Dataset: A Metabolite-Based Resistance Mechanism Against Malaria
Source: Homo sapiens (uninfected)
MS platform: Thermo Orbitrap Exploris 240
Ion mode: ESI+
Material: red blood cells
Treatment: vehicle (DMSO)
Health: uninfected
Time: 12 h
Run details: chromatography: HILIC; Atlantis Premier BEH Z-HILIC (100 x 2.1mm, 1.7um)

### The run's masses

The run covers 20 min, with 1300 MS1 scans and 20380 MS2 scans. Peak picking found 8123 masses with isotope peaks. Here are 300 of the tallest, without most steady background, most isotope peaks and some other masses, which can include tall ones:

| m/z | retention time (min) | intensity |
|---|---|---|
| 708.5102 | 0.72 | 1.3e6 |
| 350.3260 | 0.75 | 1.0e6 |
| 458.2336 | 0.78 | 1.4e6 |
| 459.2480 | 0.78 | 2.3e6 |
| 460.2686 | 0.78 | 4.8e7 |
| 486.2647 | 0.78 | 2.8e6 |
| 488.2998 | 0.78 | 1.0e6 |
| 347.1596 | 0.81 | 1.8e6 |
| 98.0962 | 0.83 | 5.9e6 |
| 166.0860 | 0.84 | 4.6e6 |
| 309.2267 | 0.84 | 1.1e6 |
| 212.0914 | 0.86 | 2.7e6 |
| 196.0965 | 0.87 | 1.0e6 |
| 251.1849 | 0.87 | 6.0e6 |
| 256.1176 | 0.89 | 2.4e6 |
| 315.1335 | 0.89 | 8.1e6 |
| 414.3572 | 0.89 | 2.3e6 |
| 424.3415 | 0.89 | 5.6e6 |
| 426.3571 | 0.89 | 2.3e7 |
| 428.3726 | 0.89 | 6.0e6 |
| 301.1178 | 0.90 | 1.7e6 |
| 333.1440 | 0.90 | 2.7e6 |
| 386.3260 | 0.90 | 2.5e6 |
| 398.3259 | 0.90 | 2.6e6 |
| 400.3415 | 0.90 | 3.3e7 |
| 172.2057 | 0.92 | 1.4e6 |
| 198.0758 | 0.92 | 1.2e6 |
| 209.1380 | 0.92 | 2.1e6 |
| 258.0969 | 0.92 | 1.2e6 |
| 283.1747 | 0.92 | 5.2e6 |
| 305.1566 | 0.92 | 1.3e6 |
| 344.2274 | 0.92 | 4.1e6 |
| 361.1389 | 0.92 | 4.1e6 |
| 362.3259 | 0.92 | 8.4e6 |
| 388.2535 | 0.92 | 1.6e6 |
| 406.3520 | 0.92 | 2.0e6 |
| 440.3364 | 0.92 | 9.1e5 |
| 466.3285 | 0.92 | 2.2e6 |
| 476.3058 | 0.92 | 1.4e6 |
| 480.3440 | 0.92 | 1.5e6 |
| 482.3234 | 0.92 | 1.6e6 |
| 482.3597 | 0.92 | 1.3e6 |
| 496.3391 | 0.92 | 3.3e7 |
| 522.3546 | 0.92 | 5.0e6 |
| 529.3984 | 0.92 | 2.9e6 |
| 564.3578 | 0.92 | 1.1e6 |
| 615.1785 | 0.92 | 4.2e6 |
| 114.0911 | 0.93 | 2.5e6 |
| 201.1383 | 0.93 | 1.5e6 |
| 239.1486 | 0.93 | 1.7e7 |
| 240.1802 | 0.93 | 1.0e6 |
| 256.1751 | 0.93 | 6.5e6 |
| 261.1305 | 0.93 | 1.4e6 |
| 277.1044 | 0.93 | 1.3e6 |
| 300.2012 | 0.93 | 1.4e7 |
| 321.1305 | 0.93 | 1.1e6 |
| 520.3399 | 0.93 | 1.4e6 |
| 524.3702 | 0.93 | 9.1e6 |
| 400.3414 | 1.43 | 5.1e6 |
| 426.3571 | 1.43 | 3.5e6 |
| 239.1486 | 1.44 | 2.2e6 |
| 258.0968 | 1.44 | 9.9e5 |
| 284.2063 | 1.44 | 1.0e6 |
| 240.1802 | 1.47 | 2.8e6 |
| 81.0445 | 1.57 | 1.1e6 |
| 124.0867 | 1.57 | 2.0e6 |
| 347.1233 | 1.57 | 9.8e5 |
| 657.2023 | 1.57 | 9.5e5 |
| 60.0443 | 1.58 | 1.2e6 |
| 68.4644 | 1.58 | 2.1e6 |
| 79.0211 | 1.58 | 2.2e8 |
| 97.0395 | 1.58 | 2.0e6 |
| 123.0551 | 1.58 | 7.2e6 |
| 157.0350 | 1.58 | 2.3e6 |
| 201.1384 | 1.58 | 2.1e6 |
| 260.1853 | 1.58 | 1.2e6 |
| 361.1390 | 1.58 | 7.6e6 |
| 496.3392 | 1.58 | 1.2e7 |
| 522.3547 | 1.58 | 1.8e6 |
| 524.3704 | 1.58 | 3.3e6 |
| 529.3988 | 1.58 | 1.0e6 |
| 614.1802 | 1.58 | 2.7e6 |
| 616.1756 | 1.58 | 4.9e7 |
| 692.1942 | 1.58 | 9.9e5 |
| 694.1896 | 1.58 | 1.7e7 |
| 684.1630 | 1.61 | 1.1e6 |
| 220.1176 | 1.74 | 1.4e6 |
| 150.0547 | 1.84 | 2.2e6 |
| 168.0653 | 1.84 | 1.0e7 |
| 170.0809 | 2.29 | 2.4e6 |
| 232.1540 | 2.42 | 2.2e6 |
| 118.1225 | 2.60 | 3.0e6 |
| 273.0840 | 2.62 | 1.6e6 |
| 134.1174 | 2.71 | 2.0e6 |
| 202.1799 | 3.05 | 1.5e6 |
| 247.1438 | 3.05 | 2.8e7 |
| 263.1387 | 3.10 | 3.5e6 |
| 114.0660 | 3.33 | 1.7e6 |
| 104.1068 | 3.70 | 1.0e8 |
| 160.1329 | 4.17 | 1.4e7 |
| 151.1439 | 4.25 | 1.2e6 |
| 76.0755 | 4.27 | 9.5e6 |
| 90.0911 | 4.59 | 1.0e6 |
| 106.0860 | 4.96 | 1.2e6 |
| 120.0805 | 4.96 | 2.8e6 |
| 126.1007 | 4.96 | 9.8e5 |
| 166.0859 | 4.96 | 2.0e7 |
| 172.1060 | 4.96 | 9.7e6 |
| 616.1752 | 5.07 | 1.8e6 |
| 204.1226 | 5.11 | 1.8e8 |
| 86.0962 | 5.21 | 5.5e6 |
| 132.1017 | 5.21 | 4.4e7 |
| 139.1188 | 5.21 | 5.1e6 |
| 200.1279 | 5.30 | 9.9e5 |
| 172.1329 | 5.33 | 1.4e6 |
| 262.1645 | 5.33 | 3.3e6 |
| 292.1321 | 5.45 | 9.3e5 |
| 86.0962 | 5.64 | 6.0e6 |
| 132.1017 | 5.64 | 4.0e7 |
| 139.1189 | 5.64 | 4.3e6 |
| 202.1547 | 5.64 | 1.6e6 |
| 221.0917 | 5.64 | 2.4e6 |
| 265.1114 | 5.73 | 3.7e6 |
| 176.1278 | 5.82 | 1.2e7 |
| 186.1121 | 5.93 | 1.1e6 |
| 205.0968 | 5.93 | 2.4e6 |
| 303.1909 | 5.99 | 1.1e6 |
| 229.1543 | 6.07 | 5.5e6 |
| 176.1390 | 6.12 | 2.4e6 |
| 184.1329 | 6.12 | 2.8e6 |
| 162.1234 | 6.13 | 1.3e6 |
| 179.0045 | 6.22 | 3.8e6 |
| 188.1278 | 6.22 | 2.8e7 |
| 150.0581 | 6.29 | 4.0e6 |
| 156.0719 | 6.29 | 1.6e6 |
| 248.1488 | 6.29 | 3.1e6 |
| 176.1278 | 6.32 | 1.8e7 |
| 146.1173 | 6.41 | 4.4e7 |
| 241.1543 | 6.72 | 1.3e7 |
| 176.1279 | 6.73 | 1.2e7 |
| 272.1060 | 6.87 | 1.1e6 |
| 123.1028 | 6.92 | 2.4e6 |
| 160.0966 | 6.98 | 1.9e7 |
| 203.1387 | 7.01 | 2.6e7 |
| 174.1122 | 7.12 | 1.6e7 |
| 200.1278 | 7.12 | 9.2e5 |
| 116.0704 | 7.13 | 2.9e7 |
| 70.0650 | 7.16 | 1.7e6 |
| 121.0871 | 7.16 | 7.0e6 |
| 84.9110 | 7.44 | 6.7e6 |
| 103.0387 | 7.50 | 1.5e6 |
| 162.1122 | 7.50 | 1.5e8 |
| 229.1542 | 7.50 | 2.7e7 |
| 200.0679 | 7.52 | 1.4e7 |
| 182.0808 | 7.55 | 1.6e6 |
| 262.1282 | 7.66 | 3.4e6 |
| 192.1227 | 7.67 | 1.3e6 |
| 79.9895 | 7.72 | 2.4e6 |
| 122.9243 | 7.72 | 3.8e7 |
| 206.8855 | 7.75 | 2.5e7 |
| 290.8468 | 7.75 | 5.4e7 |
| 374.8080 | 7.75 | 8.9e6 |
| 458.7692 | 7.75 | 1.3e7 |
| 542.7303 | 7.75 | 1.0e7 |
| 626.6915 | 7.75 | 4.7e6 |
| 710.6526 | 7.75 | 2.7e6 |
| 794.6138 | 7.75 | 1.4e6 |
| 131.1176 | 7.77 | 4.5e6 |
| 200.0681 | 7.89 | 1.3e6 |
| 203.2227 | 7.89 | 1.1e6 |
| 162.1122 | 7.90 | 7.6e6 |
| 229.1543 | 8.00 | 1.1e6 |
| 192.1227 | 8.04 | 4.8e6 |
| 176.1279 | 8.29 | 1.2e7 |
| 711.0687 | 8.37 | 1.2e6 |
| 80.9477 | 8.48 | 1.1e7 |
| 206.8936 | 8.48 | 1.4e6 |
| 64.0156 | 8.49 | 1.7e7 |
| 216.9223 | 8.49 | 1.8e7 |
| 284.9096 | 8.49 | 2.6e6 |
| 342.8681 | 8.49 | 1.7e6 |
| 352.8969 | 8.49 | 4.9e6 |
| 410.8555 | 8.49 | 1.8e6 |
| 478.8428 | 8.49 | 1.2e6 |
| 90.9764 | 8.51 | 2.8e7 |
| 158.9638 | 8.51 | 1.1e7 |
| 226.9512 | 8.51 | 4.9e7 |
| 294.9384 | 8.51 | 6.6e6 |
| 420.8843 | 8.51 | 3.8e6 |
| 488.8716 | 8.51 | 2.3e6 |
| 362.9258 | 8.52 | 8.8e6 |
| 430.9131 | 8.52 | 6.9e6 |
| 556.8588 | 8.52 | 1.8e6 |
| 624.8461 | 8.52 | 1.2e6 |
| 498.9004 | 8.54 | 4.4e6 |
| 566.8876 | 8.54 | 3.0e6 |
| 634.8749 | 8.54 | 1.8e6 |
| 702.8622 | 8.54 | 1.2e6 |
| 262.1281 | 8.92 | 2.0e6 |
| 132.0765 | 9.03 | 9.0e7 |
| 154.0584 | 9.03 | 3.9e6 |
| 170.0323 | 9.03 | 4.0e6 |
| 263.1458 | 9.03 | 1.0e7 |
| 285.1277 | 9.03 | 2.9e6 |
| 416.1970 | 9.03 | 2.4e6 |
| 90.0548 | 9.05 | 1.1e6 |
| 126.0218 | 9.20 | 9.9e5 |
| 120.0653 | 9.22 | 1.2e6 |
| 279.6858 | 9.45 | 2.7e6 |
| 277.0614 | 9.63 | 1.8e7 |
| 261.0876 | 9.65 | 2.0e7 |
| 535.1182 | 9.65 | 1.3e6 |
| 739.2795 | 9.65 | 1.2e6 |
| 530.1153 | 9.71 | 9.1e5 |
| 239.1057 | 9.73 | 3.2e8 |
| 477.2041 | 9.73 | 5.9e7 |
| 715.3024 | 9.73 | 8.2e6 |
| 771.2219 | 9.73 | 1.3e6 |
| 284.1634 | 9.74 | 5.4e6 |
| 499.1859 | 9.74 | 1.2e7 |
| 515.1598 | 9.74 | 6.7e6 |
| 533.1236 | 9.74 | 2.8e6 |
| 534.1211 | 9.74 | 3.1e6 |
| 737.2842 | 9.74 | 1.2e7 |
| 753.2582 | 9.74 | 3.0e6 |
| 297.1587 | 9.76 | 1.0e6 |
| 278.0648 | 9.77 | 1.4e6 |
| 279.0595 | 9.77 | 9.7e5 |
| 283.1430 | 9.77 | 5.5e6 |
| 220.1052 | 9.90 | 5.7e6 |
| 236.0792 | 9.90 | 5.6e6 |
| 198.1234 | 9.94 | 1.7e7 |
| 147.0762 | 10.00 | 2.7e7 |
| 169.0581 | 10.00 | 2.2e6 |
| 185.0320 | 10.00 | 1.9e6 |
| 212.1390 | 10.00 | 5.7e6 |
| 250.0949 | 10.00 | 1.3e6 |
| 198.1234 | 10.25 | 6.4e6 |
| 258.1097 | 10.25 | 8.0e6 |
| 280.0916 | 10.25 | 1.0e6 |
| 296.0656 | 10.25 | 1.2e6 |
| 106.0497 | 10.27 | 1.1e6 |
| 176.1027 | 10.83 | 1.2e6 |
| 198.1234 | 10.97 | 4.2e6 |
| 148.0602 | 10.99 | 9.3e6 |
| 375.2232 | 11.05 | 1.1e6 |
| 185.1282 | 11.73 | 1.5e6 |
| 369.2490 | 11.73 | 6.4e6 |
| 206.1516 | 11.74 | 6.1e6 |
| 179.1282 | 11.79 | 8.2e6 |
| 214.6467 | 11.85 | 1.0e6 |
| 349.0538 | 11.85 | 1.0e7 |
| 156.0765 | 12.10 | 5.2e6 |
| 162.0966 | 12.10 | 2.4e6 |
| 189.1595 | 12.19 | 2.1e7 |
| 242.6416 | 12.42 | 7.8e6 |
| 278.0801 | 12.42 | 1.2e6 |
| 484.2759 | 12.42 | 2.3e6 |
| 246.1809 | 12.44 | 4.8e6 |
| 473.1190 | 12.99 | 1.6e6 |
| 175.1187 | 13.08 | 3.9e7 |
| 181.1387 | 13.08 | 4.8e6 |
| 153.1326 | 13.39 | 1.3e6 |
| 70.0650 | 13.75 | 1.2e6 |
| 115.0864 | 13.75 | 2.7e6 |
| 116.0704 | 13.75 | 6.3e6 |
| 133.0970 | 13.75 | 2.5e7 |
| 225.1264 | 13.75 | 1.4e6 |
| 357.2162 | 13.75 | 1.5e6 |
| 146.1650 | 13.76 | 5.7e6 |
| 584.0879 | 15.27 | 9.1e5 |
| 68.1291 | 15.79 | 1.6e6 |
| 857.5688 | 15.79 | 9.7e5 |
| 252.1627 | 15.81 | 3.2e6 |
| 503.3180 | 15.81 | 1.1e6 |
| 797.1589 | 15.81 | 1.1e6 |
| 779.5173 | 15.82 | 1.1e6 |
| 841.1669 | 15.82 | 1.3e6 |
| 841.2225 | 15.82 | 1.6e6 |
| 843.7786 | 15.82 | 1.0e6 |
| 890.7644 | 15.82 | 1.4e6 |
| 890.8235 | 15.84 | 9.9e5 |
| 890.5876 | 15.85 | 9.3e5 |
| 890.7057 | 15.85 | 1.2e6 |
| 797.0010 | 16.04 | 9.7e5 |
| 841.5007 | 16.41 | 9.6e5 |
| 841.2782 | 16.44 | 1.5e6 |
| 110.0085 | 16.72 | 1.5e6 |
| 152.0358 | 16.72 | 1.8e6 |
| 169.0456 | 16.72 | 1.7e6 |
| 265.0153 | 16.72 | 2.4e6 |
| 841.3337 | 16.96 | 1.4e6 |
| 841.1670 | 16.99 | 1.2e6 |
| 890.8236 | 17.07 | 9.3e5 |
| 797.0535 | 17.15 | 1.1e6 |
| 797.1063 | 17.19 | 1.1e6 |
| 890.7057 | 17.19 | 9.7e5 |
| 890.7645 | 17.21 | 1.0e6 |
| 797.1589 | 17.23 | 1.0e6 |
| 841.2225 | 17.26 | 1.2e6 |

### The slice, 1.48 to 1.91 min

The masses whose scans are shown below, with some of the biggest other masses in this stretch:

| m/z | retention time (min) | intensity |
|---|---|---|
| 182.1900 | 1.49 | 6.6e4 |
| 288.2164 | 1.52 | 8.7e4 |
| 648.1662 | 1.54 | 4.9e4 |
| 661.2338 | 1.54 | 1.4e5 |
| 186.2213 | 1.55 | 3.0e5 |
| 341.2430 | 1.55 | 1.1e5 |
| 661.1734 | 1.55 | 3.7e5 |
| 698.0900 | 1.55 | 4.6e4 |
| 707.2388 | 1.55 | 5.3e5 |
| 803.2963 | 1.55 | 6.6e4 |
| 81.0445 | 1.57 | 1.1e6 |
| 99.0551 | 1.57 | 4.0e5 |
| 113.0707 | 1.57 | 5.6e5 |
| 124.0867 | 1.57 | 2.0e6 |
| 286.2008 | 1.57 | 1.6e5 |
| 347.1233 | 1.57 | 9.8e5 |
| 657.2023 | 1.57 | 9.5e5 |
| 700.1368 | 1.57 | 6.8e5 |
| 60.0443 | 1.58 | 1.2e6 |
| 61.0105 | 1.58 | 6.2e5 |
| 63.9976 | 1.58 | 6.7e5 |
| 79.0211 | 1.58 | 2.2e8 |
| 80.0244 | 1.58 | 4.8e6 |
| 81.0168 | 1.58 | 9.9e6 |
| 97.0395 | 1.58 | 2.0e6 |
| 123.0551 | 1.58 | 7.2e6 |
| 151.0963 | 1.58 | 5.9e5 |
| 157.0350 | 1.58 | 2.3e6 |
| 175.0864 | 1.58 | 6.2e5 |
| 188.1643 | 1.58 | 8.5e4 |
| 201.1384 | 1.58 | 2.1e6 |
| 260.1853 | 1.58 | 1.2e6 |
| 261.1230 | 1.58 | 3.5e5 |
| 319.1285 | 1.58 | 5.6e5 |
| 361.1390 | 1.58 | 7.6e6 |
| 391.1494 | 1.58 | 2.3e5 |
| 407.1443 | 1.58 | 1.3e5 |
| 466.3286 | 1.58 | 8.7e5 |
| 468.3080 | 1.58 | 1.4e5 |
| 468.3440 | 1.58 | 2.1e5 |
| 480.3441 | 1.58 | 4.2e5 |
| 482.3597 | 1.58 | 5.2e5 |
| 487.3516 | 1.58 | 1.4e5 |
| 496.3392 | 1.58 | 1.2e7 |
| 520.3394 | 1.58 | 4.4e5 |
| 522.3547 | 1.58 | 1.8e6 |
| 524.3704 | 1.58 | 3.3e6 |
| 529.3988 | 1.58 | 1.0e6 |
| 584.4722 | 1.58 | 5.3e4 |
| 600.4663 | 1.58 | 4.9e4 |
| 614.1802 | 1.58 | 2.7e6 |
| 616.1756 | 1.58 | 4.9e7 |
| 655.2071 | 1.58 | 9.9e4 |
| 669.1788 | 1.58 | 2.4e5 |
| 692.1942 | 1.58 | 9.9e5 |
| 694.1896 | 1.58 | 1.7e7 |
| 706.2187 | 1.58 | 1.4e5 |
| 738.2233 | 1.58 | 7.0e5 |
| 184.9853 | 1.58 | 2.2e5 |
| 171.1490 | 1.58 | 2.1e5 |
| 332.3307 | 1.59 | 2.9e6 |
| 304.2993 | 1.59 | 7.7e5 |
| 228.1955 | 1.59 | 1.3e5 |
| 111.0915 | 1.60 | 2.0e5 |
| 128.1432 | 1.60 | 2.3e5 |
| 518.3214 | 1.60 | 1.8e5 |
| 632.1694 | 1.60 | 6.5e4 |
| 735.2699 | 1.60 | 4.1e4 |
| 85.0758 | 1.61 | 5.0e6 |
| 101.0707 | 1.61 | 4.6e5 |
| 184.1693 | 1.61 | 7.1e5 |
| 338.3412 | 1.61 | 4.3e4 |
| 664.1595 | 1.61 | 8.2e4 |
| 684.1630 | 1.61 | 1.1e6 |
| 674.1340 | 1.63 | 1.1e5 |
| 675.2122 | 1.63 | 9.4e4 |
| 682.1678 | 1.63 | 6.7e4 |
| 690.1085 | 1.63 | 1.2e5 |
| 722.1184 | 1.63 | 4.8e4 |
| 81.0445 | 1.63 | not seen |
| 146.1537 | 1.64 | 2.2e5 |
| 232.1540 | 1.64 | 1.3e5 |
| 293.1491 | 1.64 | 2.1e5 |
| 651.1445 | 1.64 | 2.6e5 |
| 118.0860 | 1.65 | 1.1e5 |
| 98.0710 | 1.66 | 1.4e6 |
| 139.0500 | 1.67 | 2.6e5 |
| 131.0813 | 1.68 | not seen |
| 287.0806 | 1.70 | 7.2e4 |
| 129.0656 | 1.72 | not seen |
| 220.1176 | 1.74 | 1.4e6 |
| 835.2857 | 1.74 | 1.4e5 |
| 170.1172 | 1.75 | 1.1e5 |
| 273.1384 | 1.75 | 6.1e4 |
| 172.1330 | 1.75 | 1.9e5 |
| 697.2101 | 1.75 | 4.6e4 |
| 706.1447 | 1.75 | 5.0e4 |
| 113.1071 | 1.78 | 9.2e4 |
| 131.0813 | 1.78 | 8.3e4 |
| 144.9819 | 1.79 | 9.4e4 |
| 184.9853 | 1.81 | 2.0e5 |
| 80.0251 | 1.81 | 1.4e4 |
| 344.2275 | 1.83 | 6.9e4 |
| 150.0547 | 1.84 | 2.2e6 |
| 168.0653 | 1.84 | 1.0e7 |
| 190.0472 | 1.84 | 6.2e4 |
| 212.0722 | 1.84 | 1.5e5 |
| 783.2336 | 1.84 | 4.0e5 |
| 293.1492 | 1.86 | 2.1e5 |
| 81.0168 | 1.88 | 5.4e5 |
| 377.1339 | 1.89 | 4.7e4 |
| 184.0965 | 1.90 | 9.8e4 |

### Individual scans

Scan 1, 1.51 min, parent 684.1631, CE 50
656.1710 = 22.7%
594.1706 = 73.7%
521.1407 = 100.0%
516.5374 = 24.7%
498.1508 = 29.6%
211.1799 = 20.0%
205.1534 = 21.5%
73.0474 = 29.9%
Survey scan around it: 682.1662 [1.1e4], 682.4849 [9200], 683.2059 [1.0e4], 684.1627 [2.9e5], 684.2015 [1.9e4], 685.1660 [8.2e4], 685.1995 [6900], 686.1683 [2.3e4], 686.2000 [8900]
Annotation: Formula C24H26FN9O14 ([M+H]+), rings plus double bonds: 16. No structure assigned.
Peak assignments: 594.1706 C22H25FN9O10+ | 656.1710 C23H27FN9O13+

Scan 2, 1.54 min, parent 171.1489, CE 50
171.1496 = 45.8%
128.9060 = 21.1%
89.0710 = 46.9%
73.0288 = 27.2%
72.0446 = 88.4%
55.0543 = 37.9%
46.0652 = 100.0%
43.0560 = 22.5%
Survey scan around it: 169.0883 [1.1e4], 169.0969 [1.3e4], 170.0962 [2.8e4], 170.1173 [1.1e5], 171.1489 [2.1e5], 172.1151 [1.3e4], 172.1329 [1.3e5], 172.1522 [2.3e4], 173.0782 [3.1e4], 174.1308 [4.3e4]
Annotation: Likely formula C9H18N2O ([M+H]+, ion C9H19N2O+). Likely class: Organic carbonic acids and derivatives.
Peak assignments: 46.0652 C2H8N+ | 55.0543 C4H7+ | 72.0446 C3H6NO+ | 89.0710 C3H9N2O+ | 171.1496 C9H19N2O+ (precursor)
Candidates for C9H18N2O [M+H]+, with the chance of each: 3-Cyclohexyl-1,1-dimethylurea, CN(C)C(=O)NC1CCCCC1, p=19% | not listed, p=81%

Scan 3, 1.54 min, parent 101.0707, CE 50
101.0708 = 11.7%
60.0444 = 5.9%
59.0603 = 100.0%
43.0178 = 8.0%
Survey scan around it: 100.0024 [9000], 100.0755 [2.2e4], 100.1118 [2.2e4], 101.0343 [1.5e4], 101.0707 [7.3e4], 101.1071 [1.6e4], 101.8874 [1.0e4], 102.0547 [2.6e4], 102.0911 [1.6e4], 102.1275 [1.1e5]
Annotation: Likely formula C4H8N2O ([M+H]+, ion C4H9N2O+).
Peak assignments: 43.0178 C2H3O+ | 59.0603 C2H7N2+ | 60.0444 C2H6NO+ | 101.0708 C4H9N2O+ (precursor)

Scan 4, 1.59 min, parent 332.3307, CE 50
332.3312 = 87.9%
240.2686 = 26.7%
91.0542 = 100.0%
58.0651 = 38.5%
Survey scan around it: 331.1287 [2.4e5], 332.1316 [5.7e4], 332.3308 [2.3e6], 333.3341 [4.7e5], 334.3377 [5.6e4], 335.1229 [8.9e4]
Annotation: The ion is C23H42N+. Likely class: Benzene and substituted derivatives.
Peak assignments: 58.0651 C3H8N+ | 91.0542 C7H7+ | 240.2686 C16H34N+ | 332.3312 C23H42N+ (precursor)

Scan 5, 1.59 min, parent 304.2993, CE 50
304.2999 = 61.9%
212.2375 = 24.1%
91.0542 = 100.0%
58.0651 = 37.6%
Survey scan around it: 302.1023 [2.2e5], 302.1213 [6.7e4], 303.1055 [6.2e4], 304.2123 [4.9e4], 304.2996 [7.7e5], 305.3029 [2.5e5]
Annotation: Benzododecinium, CCCCCCCCCCCC[N+](C)(C)Cc1ccccc1 or a close isomer (C21H38N, [M]+). Likely class: Benzene and substituted derivatives.
Peak assignments: 58.0651 C3H8N+ | 91.0542 C7H7+ | 212.2375 C14H30N+ | 304.2999 C21H38N+ (precursor)

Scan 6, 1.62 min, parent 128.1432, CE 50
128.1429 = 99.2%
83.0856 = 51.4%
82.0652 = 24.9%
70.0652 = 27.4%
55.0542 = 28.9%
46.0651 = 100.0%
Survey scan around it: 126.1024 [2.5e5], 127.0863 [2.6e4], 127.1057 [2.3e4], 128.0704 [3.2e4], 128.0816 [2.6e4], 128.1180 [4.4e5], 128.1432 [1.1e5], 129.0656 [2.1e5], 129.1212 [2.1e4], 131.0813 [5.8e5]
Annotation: Likely formula C8H17N ([M+H]+, ion C8H18N+). Likely class: Organonitrogen compounds. The spectrum may be mixed.
Peak assignments: 46.0651 C2H8N+ | 55.0542 C4H7+ | 70.0652 C4H8N+ | 83.0856 C6H11+ | 128.1429 C8H18N+ (precursor)
Candidates for C8H17N [M+H]+, with the chance of each: N,N-Dimethylcyclohexanamine, CN(C)C1CCCCC1, p=29% | N-Ethylcyclohexylamine, CCNC1CCCCC1, p=14% | not listed, p=57%

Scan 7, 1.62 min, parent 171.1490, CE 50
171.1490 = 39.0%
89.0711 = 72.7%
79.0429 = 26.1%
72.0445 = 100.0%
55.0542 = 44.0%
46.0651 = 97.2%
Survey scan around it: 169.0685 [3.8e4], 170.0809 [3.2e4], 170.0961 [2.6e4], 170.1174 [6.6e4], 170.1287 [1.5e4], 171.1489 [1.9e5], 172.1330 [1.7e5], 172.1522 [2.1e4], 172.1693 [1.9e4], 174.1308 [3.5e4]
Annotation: [M+H]+ of C9H18N2O: 3-Cyclohexyl-1,1-dimethylurea, CN(C)C(=O)NC1CCCCC1. Likely class: Organic carbonic acids and derivatives.
Peak assignments: 46.0651 C2H8N+ | 55.0542 C4H7+ | 72.0445 C3H6NO+ | 89.0711 C3H9N2O+ | 171.1490 C9H19N2O+ (precursor)
Candidates for C9H18N2O [M+H]+, with the chance of each: 3-Cyclohexyl-1,1-dimethylurea, CN(C)C(=O)NC1CCCCC1, p=91% | not listed, p=9%

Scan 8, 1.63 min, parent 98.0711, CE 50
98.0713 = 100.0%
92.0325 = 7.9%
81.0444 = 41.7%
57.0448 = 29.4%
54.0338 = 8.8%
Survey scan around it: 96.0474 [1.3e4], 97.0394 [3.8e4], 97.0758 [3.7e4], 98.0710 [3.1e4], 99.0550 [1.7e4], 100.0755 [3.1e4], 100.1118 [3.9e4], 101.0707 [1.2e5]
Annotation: The ion is C4H8N3+.
Peak assignments: 54.0338 C3H4N+ | 57.0448 C2H5N2+ | 81.0444 C4H5N2+ | 98.0713 C4H8N3+ (precursor)

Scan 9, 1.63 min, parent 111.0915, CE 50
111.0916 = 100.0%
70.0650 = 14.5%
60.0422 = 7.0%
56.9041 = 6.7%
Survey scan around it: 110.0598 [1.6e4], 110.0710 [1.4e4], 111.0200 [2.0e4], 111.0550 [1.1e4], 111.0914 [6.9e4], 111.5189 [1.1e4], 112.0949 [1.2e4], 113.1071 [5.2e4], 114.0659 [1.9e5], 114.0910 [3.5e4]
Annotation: The ion is C6H11N2+.
Peak assignments: 70.0650 C4H8N+ | 111.0916 C6H11N2+ (precursor)

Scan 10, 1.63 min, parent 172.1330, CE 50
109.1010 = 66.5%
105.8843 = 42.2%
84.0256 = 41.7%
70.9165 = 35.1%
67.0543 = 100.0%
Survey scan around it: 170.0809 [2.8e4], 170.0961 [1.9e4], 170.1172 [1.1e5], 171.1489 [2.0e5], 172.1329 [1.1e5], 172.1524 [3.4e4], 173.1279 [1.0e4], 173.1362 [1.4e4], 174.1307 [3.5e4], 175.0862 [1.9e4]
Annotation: The ion is C9H18NO2+.
Peak assignments: 67.0543 C5H7+ | 109.1010 C8H13+

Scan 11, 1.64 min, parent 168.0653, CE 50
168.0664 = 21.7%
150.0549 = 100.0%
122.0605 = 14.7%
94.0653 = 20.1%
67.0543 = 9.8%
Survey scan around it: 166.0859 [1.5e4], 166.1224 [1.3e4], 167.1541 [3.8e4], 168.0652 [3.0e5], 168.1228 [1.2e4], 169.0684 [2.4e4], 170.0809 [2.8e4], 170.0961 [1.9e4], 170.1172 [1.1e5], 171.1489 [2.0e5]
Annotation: Likely formula C8H9NO3 ([M+H]+, ion C8H10NO3+). Likely class: Pyridines and derivatives.
Peak assignments: 67.0543 C5H7+ | 94.0653 C6H8N+ | 122.0605 C7H8NO+ | 150.0549 C8H8NO2+ | 168.0664 C8H10NO3+ (precursor)
Candidates for C8H9NO3 [M+H]+, with the chance of each: Pyridoxal, Cc1ncc(CO)c(C=O)c1O, p=15% | not listed, p=85%

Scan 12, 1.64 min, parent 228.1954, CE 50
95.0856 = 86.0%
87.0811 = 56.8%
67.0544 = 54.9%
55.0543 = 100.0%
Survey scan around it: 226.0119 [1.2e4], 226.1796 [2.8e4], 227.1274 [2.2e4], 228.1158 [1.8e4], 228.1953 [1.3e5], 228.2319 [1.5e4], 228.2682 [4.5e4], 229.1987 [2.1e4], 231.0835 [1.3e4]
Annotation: The ion is C13H26NO2+.
Peak assignments: 55.0543 C4H7+ | 67.0544 C5H7+ | 87.0811 C5H11O+ | 95.0856 C7H11+

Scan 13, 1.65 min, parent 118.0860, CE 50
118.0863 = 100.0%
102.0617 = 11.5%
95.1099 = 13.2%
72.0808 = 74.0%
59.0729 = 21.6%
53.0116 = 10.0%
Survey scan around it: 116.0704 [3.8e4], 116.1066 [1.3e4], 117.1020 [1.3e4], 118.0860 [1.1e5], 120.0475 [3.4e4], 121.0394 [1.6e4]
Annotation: The ion is C5H12NO2+. Likely class: Carboxylic acids and derivatives.
Peak assignments: 72.0808 C4H10N+ | 118.0863 C5H12NO2+ (precursor)

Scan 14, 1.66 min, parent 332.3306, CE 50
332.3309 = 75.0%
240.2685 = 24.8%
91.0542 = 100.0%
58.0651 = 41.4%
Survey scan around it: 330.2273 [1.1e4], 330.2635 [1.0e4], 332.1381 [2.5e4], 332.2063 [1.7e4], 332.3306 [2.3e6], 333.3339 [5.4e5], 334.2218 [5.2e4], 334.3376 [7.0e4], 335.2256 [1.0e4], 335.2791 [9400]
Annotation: Benzyl-dimethyl-tetradecylammonium, CCCCCCCCCCCCCC[N+](C)(C)Cc1ccccc1 or a close isomer (C23H42N, [M]+). Likely class: Benzene and substituted derivatives.
Peak assignments: 58.0651 C3H8N+ | 91.0542 C7H7+ | 240.2685 C16H34N+ | 332.3309 C23H42N+ (precursor)

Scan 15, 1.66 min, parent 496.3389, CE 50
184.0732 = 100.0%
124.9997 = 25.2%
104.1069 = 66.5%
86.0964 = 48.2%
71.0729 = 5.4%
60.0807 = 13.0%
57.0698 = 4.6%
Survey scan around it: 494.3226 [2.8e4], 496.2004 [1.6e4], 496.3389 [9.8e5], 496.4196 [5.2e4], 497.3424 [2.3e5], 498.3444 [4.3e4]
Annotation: LPC 16:0, C24H50NO7P, [M+H]+; lysophosphatidylcholine by its class-specific fragments.
Peak assignments: 57.0698 C4H9+ | 60.0807 C3H10N+ | 86.0964 C5H12N+ | 104.1069 C5H14NO+ | 124.9997 C2H6O4P+ | 184.0732 C5H15NO4P+

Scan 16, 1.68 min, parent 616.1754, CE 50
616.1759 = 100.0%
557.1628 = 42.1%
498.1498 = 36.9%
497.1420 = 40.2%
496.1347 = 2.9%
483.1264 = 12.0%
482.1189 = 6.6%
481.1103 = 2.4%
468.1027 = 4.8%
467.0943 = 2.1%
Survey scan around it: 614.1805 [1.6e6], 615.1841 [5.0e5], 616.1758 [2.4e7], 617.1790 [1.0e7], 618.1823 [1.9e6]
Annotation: Ranked ion formulas (unconfirmed): C24H36NNaO14P+ 0.32.

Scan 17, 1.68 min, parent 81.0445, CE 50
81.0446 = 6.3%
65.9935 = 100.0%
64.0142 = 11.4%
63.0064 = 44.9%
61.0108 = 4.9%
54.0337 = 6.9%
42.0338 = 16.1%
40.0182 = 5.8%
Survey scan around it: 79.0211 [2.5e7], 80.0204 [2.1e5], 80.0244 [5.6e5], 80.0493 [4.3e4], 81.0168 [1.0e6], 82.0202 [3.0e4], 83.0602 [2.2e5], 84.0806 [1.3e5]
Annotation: Likely formula C4H4N2 ([M+H]+, ion C4H5N2+).

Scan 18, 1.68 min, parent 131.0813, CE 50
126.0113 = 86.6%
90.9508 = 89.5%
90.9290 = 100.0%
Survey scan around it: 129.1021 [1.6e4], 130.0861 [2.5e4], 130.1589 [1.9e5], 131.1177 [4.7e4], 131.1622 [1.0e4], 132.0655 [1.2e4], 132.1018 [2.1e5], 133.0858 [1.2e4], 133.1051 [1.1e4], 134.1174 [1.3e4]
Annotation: Best ion formula, uncertain: C5H11N2O2+.

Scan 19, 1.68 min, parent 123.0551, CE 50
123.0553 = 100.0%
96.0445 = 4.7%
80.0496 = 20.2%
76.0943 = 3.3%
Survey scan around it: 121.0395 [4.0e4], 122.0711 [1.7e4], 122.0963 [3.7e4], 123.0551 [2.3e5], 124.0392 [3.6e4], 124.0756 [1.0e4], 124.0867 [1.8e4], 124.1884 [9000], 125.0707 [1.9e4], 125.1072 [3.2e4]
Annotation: Likely formula C6H6N2O ([M+H]+, ion C6H7N2O+).
Peak assignments: 80.0496 C5H6N+ | 96.0445 C5H6NO+ | 123.0553 C6H7N2O+ (precursor)
Candidates for C6H6N2O [M+H]+, with the chance of each: Nicotinamide, NC(=O)c1cccnc1, p=49% | Isonicotinamide, NC(=O)c1ccncc1, p=14% | not listed, p=37%

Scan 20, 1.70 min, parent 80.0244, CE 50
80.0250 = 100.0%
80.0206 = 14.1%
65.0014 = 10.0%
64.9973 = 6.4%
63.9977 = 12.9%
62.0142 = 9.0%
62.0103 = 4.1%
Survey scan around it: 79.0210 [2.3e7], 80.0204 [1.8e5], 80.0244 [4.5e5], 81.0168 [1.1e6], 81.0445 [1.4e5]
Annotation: The ion is C2H7OS+. What was isolated is the M+1 isotope of that ion.

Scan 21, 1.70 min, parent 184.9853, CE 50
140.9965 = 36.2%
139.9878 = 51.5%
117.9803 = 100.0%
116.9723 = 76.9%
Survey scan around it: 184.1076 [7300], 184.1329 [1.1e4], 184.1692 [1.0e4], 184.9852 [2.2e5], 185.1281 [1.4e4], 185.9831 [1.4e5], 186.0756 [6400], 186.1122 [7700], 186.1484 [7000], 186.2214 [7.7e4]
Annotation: Reads as inorganic or metal-containing ion.

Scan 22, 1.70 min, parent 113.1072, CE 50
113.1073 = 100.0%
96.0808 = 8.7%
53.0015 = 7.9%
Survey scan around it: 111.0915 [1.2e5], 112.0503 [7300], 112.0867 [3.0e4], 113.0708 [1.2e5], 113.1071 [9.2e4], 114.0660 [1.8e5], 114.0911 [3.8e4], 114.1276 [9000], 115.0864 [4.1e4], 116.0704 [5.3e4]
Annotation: Likely formula C6H12N2 ([M+H]+, ion C6H13N2+). A better scan would help confirm this. The spectrum may be mixed.
Peak assignments: 96.0808 C6H10N+ | 113.1073 C6H13N2+ (precursor)

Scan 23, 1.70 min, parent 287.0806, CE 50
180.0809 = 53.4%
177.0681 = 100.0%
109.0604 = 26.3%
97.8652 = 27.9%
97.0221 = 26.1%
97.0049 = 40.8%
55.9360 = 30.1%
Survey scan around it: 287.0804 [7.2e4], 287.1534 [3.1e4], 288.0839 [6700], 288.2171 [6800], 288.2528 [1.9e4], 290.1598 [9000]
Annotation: Best ion formula, uncertain: C9H21O6P2+. A better scan would help confirm this. Much of the strong signal is not assigned to this ion.

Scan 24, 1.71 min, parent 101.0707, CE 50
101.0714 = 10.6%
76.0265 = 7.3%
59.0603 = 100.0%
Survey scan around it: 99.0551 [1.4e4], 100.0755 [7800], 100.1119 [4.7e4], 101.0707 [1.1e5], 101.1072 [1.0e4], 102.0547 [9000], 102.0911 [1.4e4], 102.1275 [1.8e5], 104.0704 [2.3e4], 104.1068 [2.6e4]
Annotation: Likely formula C4H8N2O ([M+H]+, ion C4H9N2O+). A better scan would help confirm this.
Peak assignments: 59.0603 C2H7N2+ | 101.0714 C4H9N2O+ (precursor)

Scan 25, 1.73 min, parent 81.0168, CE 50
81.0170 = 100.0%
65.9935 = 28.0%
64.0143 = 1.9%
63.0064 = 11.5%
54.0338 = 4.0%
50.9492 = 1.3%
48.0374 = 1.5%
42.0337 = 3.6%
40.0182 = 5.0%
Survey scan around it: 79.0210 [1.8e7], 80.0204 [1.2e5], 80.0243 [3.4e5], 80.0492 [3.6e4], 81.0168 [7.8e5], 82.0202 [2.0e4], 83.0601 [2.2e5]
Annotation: Neutral losses: H2O to 63.0064.

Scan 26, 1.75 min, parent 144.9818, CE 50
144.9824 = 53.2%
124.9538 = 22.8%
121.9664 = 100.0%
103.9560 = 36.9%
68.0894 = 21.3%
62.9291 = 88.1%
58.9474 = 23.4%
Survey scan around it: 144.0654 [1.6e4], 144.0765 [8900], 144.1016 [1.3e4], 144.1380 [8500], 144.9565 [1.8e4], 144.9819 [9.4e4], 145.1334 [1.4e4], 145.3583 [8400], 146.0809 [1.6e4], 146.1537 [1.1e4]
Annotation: Reads as inorganic or metal-containing ion. A better scan would help confirm this.

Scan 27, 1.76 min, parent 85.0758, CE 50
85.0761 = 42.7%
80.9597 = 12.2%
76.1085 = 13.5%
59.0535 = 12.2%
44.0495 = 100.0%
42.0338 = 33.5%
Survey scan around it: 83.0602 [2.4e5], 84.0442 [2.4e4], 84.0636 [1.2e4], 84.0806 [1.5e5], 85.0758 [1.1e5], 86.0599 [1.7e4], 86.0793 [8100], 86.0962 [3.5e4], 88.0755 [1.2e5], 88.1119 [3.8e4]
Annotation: Best ion formula, uncertain: C4H9N2+.
Peak assignments: 42.0338 C2H4N+ | 44.0495 C2H6N+ | 85.0761 C4H9N2+ (precursor)

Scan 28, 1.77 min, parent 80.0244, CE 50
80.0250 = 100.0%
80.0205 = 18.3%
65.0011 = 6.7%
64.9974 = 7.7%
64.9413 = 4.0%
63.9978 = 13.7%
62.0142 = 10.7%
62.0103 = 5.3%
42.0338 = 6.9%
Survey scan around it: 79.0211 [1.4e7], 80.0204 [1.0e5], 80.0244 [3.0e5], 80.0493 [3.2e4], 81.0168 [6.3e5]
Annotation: The ion is C2H7OS+. What was isolated is the M+1 isotope of that ion.

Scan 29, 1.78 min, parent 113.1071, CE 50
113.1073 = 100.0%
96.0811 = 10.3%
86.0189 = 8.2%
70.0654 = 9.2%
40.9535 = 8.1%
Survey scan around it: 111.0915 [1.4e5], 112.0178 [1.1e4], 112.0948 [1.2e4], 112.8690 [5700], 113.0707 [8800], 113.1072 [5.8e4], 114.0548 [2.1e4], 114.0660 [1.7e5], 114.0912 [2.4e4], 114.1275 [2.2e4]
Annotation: Likely formula C6H12N2 ([M+H]+, ion C6H13N2+).
Peak assignments: 70.0654 C4H8N+ | 96.0811 C6H10N+ | 113.1073 C6H13N2+ (precursor)

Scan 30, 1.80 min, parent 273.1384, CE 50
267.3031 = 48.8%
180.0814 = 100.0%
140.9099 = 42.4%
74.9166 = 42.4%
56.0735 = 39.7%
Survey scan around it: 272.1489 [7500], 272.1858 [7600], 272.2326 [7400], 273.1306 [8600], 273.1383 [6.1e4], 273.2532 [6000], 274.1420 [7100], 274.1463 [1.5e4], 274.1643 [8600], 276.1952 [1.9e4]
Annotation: The ion is C19H17N2+. A better scan would help confirm this. Much of the strong signal is not assigned to this ion.

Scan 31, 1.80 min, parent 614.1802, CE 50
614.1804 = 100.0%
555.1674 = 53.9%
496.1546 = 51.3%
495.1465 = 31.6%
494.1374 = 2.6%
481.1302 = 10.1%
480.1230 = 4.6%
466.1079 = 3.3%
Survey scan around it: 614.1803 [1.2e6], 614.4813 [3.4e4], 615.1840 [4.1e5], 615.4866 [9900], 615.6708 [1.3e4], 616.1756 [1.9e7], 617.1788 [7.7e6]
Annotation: Tentatively 5'-Methylthioinosine, CSCC1OC(n2cnc3c(=O)[nH]cnc32)C(O)C1O or a related isomer (C11H14N4O4S, [2M+NH4]+). Another ion of the same compound would help confirm this.
Peak assignments: 466.1079 C16H20N9O4S2+ | 480.1230 C17H22N9O4S2+ | 495.1465 C20H27N6O5S2+ | 496.1546 C18H26N9O4S2+ | 614.1804 C22H32N9O8S2+ (precursor)

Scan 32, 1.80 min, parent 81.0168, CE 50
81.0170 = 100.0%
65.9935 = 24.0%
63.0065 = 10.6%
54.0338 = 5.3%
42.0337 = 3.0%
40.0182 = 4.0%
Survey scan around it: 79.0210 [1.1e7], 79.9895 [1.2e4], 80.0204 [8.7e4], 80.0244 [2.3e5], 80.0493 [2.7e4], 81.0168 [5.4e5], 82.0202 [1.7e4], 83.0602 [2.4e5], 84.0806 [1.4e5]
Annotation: Neutral losses: H2O to 63.0065.

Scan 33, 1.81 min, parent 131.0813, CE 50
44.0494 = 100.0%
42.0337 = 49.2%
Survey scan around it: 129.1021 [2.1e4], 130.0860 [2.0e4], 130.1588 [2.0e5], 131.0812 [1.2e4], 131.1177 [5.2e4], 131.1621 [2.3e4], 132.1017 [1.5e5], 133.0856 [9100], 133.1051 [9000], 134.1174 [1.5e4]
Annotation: Best ion formula, uncertain: C5H11N2O2+. The spectrum may be mixed.
Peak assignments: 42.0337 C2H4N+ | 44.0494 C2H6N+

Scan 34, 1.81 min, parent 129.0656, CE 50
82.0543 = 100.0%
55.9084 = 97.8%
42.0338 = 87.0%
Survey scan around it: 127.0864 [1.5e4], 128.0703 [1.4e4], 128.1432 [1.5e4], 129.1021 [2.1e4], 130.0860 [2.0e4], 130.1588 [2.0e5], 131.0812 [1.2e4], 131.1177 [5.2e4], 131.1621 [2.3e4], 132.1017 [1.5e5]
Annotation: Likely formula C5H8N2O2 ([M+H]+, ion C5H9N2O2+).

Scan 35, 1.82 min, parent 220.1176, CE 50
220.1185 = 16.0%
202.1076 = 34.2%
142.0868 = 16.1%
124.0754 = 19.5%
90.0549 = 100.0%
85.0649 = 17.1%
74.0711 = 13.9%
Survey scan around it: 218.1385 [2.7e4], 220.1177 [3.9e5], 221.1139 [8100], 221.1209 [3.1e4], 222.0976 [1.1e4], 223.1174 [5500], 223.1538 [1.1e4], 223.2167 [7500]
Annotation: [M+H]+ of C9H17NO5; best candidate, uncertain: pantothenic acid, CC(C)(CO)C(O)C(=O)NCCC(=O)O.
Peak assignments: 85.0649 C5H9O+ | 90.0549 C3H8NO2+ | 124.0754 C7H10NO+ | 142.0868 C7H12NO2+ | 202.1076 C9H16NO4+ | 220.1185 C9H18NO5+ (precursor)
Candidates for C9H17NO5 [M+H]+, with the chance of each: pantothenic acid, CC(C)(CO)C(O)C(=O)NCCC(=O)O, p=58% | CC(C)(CO)C(O)C(=O)OCCC(N)=O, p=18% | 3-[(2,4-dihydroxy-4-methylpentanoyl)amino]propanoic acid, CC(C)(O)CC(O)C(=O)NCCC(=O)O, p=3% | not listed, p=21%

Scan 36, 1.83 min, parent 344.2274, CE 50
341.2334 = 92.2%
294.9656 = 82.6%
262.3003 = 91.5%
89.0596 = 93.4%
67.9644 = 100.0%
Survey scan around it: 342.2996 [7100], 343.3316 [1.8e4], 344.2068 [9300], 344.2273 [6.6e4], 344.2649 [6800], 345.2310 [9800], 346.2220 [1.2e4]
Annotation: Best ion formula, uncertain: C14H34NO8+. Much of the strong signal is not assigned to this ion.

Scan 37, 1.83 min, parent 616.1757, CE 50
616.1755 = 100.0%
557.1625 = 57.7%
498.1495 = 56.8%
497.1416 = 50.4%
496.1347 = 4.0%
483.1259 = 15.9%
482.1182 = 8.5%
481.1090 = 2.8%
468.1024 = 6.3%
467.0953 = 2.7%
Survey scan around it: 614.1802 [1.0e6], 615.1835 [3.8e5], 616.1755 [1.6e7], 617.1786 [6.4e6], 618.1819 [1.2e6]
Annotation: Ranked ion formulas (unconfirmed): C24H36NNaO14P+ 0.31.

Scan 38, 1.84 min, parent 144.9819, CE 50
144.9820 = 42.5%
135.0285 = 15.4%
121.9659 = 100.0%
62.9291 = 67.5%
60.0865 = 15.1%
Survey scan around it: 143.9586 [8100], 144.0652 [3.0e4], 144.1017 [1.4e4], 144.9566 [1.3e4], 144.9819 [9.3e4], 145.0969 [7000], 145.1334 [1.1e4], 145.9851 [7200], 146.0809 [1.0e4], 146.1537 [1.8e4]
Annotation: Reads as inorganic or metal-containing ion.

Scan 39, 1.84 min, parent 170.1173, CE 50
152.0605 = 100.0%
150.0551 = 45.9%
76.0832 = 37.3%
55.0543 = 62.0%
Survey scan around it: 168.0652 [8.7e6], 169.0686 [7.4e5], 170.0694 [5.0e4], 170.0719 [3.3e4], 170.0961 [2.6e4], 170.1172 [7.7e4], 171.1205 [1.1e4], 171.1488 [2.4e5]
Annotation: Best ion formula, uncertain: C9H16NO2+. Much of the strong signal is not assigned to this ion. The spectrum may be mixed.

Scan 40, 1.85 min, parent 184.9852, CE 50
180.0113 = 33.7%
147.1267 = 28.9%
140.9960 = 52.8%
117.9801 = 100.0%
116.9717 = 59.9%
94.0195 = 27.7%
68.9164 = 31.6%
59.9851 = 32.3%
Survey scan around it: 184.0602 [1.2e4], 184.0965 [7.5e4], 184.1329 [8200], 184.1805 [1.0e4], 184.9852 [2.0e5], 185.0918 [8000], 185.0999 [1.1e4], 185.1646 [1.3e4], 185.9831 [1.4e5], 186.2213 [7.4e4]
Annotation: Reads as inorganic or metal-containing ion. A better scan would help confirm this.

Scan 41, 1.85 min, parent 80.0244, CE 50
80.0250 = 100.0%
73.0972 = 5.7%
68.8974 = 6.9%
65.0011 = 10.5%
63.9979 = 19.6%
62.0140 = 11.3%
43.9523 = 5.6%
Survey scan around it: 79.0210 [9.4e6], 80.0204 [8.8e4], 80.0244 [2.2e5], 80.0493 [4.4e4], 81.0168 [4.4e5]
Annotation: The ion is C2H7OS+. What was isolated is the M+1 isotope of that ion.

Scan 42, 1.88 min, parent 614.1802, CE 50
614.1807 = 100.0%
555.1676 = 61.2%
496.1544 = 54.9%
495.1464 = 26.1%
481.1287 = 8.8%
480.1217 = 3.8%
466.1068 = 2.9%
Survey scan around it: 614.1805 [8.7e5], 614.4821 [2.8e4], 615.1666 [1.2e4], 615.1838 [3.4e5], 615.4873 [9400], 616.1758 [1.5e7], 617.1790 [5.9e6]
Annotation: Best ion formula, uncertain: C22H32N9O8S2+. Another ion of the same compound would help confirm this.
Peak assignments: 481.1287 C14H25N8O7S2+ | 496.1544 C18H26N9O4S2+ | 614.1807 C22H32N9O8S2+ (precursor)

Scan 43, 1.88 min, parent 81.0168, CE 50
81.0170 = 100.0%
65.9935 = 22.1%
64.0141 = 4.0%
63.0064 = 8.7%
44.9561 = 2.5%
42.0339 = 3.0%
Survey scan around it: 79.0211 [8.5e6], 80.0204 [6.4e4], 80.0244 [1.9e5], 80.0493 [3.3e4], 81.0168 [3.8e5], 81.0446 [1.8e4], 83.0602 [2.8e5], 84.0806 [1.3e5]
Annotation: Neutral losses: H2O to 63.0064.

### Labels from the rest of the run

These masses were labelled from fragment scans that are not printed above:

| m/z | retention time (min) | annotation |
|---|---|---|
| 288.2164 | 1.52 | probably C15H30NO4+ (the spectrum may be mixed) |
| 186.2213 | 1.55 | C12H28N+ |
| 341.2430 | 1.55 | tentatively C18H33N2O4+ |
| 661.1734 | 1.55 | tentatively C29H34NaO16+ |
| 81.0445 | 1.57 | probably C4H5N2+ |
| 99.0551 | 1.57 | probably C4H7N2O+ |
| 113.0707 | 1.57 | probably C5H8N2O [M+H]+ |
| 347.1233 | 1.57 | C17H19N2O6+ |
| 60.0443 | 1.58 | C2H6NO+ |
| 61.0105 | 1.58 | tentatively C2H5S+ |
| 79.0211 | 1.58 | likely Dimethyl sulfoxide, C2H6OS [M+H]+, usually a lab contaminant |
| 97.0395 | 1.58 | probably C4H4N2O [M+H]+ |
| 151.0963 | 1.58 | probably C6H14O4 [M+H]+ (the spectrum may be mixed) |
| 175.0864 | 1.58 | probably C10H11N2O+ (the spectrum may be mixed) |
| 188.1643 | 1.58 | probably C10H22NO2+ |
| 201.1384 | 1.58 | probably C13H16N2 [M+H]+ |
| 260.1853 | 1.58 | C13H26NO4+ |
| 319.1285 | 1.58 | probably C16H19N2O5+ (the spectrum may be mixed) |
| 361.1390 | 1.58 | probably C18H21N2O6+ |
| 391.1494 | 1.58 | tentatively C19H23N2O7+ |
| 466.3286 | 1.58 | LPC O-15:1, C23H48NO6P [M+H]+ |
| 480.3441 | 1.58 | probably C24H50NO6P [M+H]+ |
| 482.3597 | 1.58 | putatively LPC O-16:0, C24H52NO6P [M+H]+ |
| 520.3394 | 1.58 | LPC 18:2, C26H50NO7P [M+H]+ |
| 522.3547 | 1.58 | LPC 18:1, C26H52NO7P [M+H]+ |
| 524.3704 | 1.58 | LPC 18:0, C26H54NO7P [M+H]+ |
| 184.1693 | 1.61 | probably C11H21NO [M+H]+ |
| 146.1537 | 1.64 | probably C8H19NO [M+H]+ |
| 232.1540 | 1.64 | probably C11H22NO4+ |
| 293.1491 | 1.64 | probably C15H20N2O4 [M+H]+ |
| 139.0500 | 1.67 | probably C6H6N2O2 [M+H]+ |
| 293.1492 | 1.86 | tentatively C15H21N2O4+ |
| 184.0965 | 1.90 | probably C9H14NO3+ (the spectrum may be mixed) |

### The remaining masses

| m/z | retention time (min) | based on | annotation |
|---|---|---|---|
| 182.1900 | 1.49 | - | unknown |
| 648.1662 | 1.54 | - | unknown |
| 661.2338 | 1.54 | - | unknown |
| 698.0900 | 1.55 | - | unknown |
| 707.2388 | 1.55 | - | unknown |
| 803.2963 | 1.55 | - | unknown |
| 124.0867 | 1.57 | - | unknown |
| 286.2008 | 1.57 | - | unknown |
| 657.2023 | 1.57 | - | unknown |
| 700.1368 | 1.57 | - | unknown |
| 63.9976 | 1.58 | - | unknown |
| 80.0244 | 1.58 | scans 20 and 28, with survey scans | probably an isotope peak of 79.0211 |
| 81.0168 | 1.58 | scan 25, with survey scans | probably an isotope peak of 79.0211 |
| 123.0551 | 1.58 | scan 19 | probably C6H6N2O [M+H]+ |
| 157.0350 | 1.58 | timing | probably [2M+H]+ of the molecule that gives 79.0211 (likely Dimethyl sulfoxide), usually a lab contaminant |
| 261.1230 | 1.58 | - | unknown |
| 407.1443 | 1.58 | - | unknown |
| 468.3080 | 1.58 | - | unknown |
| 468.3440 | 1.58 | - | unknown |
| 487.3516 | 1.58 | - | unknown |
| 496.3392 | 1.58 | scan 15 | LPC 16:0, C24H50NO7P [M+H]+ |
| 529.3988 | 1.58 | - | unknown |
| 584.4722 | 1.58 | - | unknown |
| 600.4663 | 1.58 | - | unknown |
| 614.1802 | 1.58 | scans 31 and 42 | tentatively 5'-Methylthioinosine or an isomer, C11H14N4O4S [2M+NH4]+ |
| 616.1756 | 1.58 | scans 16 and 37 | unknown |
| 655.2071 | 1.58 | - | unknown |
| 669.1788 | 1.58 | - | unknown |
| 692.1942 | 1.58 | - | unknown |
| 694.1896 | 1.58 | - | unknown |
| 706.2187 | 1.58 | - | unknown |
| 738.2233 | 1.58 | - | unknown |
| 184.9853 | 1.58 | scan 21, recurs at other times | probably an inorganic or metal-containing ion (perhaps background, or a peak's tail) |
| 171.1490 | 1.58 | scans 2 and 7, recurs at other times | 3-Cyclohexyl-1,1-dimethylurea, C9H18N2O [M+H]+ (perhaps background, or a peak's tail) |
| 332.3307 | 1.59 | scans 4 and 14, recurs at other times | Benzyl-dimethyl-tetradecylammonium or an isomer, C23H42N [M]+, usually a lab contaminant (perhaps background, or a peak's tail) |
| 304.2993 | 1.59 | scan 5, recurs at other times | Benzododecinium or an isomer, C21H38N [M]+, usually a lab contaminant (perhaps background, or a peak's tail) |
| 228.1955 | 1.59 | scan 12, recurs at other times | C13H26NO2+ (perhaps background, or a peak's tail) |
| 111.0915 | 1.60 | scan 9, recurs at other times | C6H11N2+ (perhaps background, or a peak's tail) |
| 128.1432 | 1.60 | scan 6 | probably C8H17N [M+H]+ (the spectrum may be mixed) |
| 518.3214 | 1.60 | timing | probably [M+Na]+ of the molecule that gives 496.3392 (LPC 16:0) |
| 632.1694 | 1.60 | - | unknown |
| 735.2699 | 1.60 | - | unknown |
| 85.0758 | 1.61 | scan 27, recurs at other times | tentatively C4H9N2+ (perhaps background, or a peak's tail) |
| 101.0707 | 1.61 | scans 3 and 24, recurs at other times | probably C4H8N2O [M+H]+ (perhaps background, or a peak's tail) |
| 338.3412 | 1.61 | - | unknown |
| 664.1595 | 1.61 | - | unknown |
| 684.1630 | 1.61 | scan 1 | probably C24H26FN9O14 [M+H]+ |
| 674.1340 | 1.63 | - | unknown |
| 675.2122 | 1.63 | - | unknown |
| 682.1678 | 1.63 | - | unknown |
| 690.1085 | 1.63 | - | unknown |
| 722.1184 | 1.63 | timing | probably [M+K]+ of the molecule that gives 684.1630 (C24H26FN9O14) |
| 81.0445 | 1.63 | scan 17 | probably C4H4N2 [M+H]+ (not in the survey scan, so doubtful) |
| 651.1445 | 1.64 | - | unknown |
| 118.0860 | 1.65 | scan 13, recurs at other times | C5H12NO2+ (perhaps background, or a peak's tail) |
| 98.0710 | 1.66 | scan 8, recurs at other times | C4H8N3+ (perhaps background, or a peak's tail) |
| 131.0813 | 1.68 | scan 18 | tentatively C5H11N2O2+ (not in the survey scan, so doubtful) |
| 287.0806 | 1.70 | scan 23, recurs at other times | tentatively C9H21O6P2+ (the spectrum may be mixed) (perhaps background, or a peak's tail) |
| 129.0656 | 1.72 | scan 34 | probably C5H8N2O2 [M+H]+ (not in the survey scan, so doubtful) |
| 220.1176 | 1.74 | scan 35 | tentatively pantothenic acid, C9H17NO5 [M+H]+ |
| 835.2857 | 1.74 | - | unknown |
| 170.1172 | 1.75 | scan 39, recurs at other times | tentatively C9H16NO2+ (the spectrum may be mixed) (perhaps background, or a peak's tail) |
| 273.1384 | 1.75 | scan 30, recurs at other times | probably C19H17N2+ (the spectrum may be mixed) (perhaps background, or a peak's tail) |
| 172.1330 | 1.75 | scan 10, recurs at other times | C9H18NO2+ (perhaps background, or a peak's tail) |
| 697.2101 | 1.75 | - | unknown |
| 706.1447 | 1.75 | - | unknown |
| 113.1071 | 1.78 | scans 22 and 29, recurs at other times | probably C6H12N2 [M+H]+ (the spectrum may be mixed) (perhaps background, or a peak's tail) |
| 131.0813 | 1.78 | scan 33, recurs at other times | tentatively C5H11N2O2+ (the spectrum may be mixed) (perhaps background, or a peak's tail) |
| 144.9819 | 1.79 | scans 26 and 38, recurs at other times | probably an inorganic or metal-containing ion (perhaps background, or a peak's tail) |
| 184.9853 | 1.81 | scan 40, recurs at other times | probably an inorganic or metal-containing ion (perhaps background, or a peak's tail) |
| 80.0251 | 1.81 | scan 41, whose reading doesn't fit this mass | unknown |
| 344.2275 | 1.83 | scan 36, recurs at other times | tentatively C14H34NO8+ (the spectrum may be mixed) (perhaps background, or a peak's tail) |
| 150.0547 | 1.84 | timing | probably [M+H-H2O]+ of the molecule that gives 168.0653 (C8H9NO3) |
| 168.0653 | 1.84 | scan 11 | probably C8H9NO3 [M+H]+ |
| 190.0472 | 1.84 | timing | probably [M+Na]+ of the molecule that gives 168.0653 (C8H9NO3) |
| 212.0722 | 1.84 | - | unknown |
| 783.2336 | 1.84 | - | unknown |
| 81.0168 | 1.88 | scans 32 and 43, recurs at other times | unknown (perhaps background, or a peak's tail) |
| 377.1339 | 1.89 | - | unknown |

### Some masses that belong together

- At 1.58 min, 2 masses probably come from one molecule, LPC 16:0 (C24H50NO7P): 496.3392 [M+H]+ and 518.3214 [M+Na]+.
- At 1.58 min, 2 masses probably come from one molecule, likely Dimethyl sulfoxide (C2H6OS), usually a lab contaminant: 79.0211 [M+H]+ and 157.0350 [2M+H]+.
- At 1.61 min, 2 masses probably come from one molecule, C24H26FN9O14: 684.1630 [M+H]+ and 722.1184 [M+K]+.
- At 1.84 min, 3 masses probably come from one molecule, C8H9NO3: 168.0653 [M+H]+, 190.0472 [M+Na]+ and 150.0547 [M+H-H2O]+.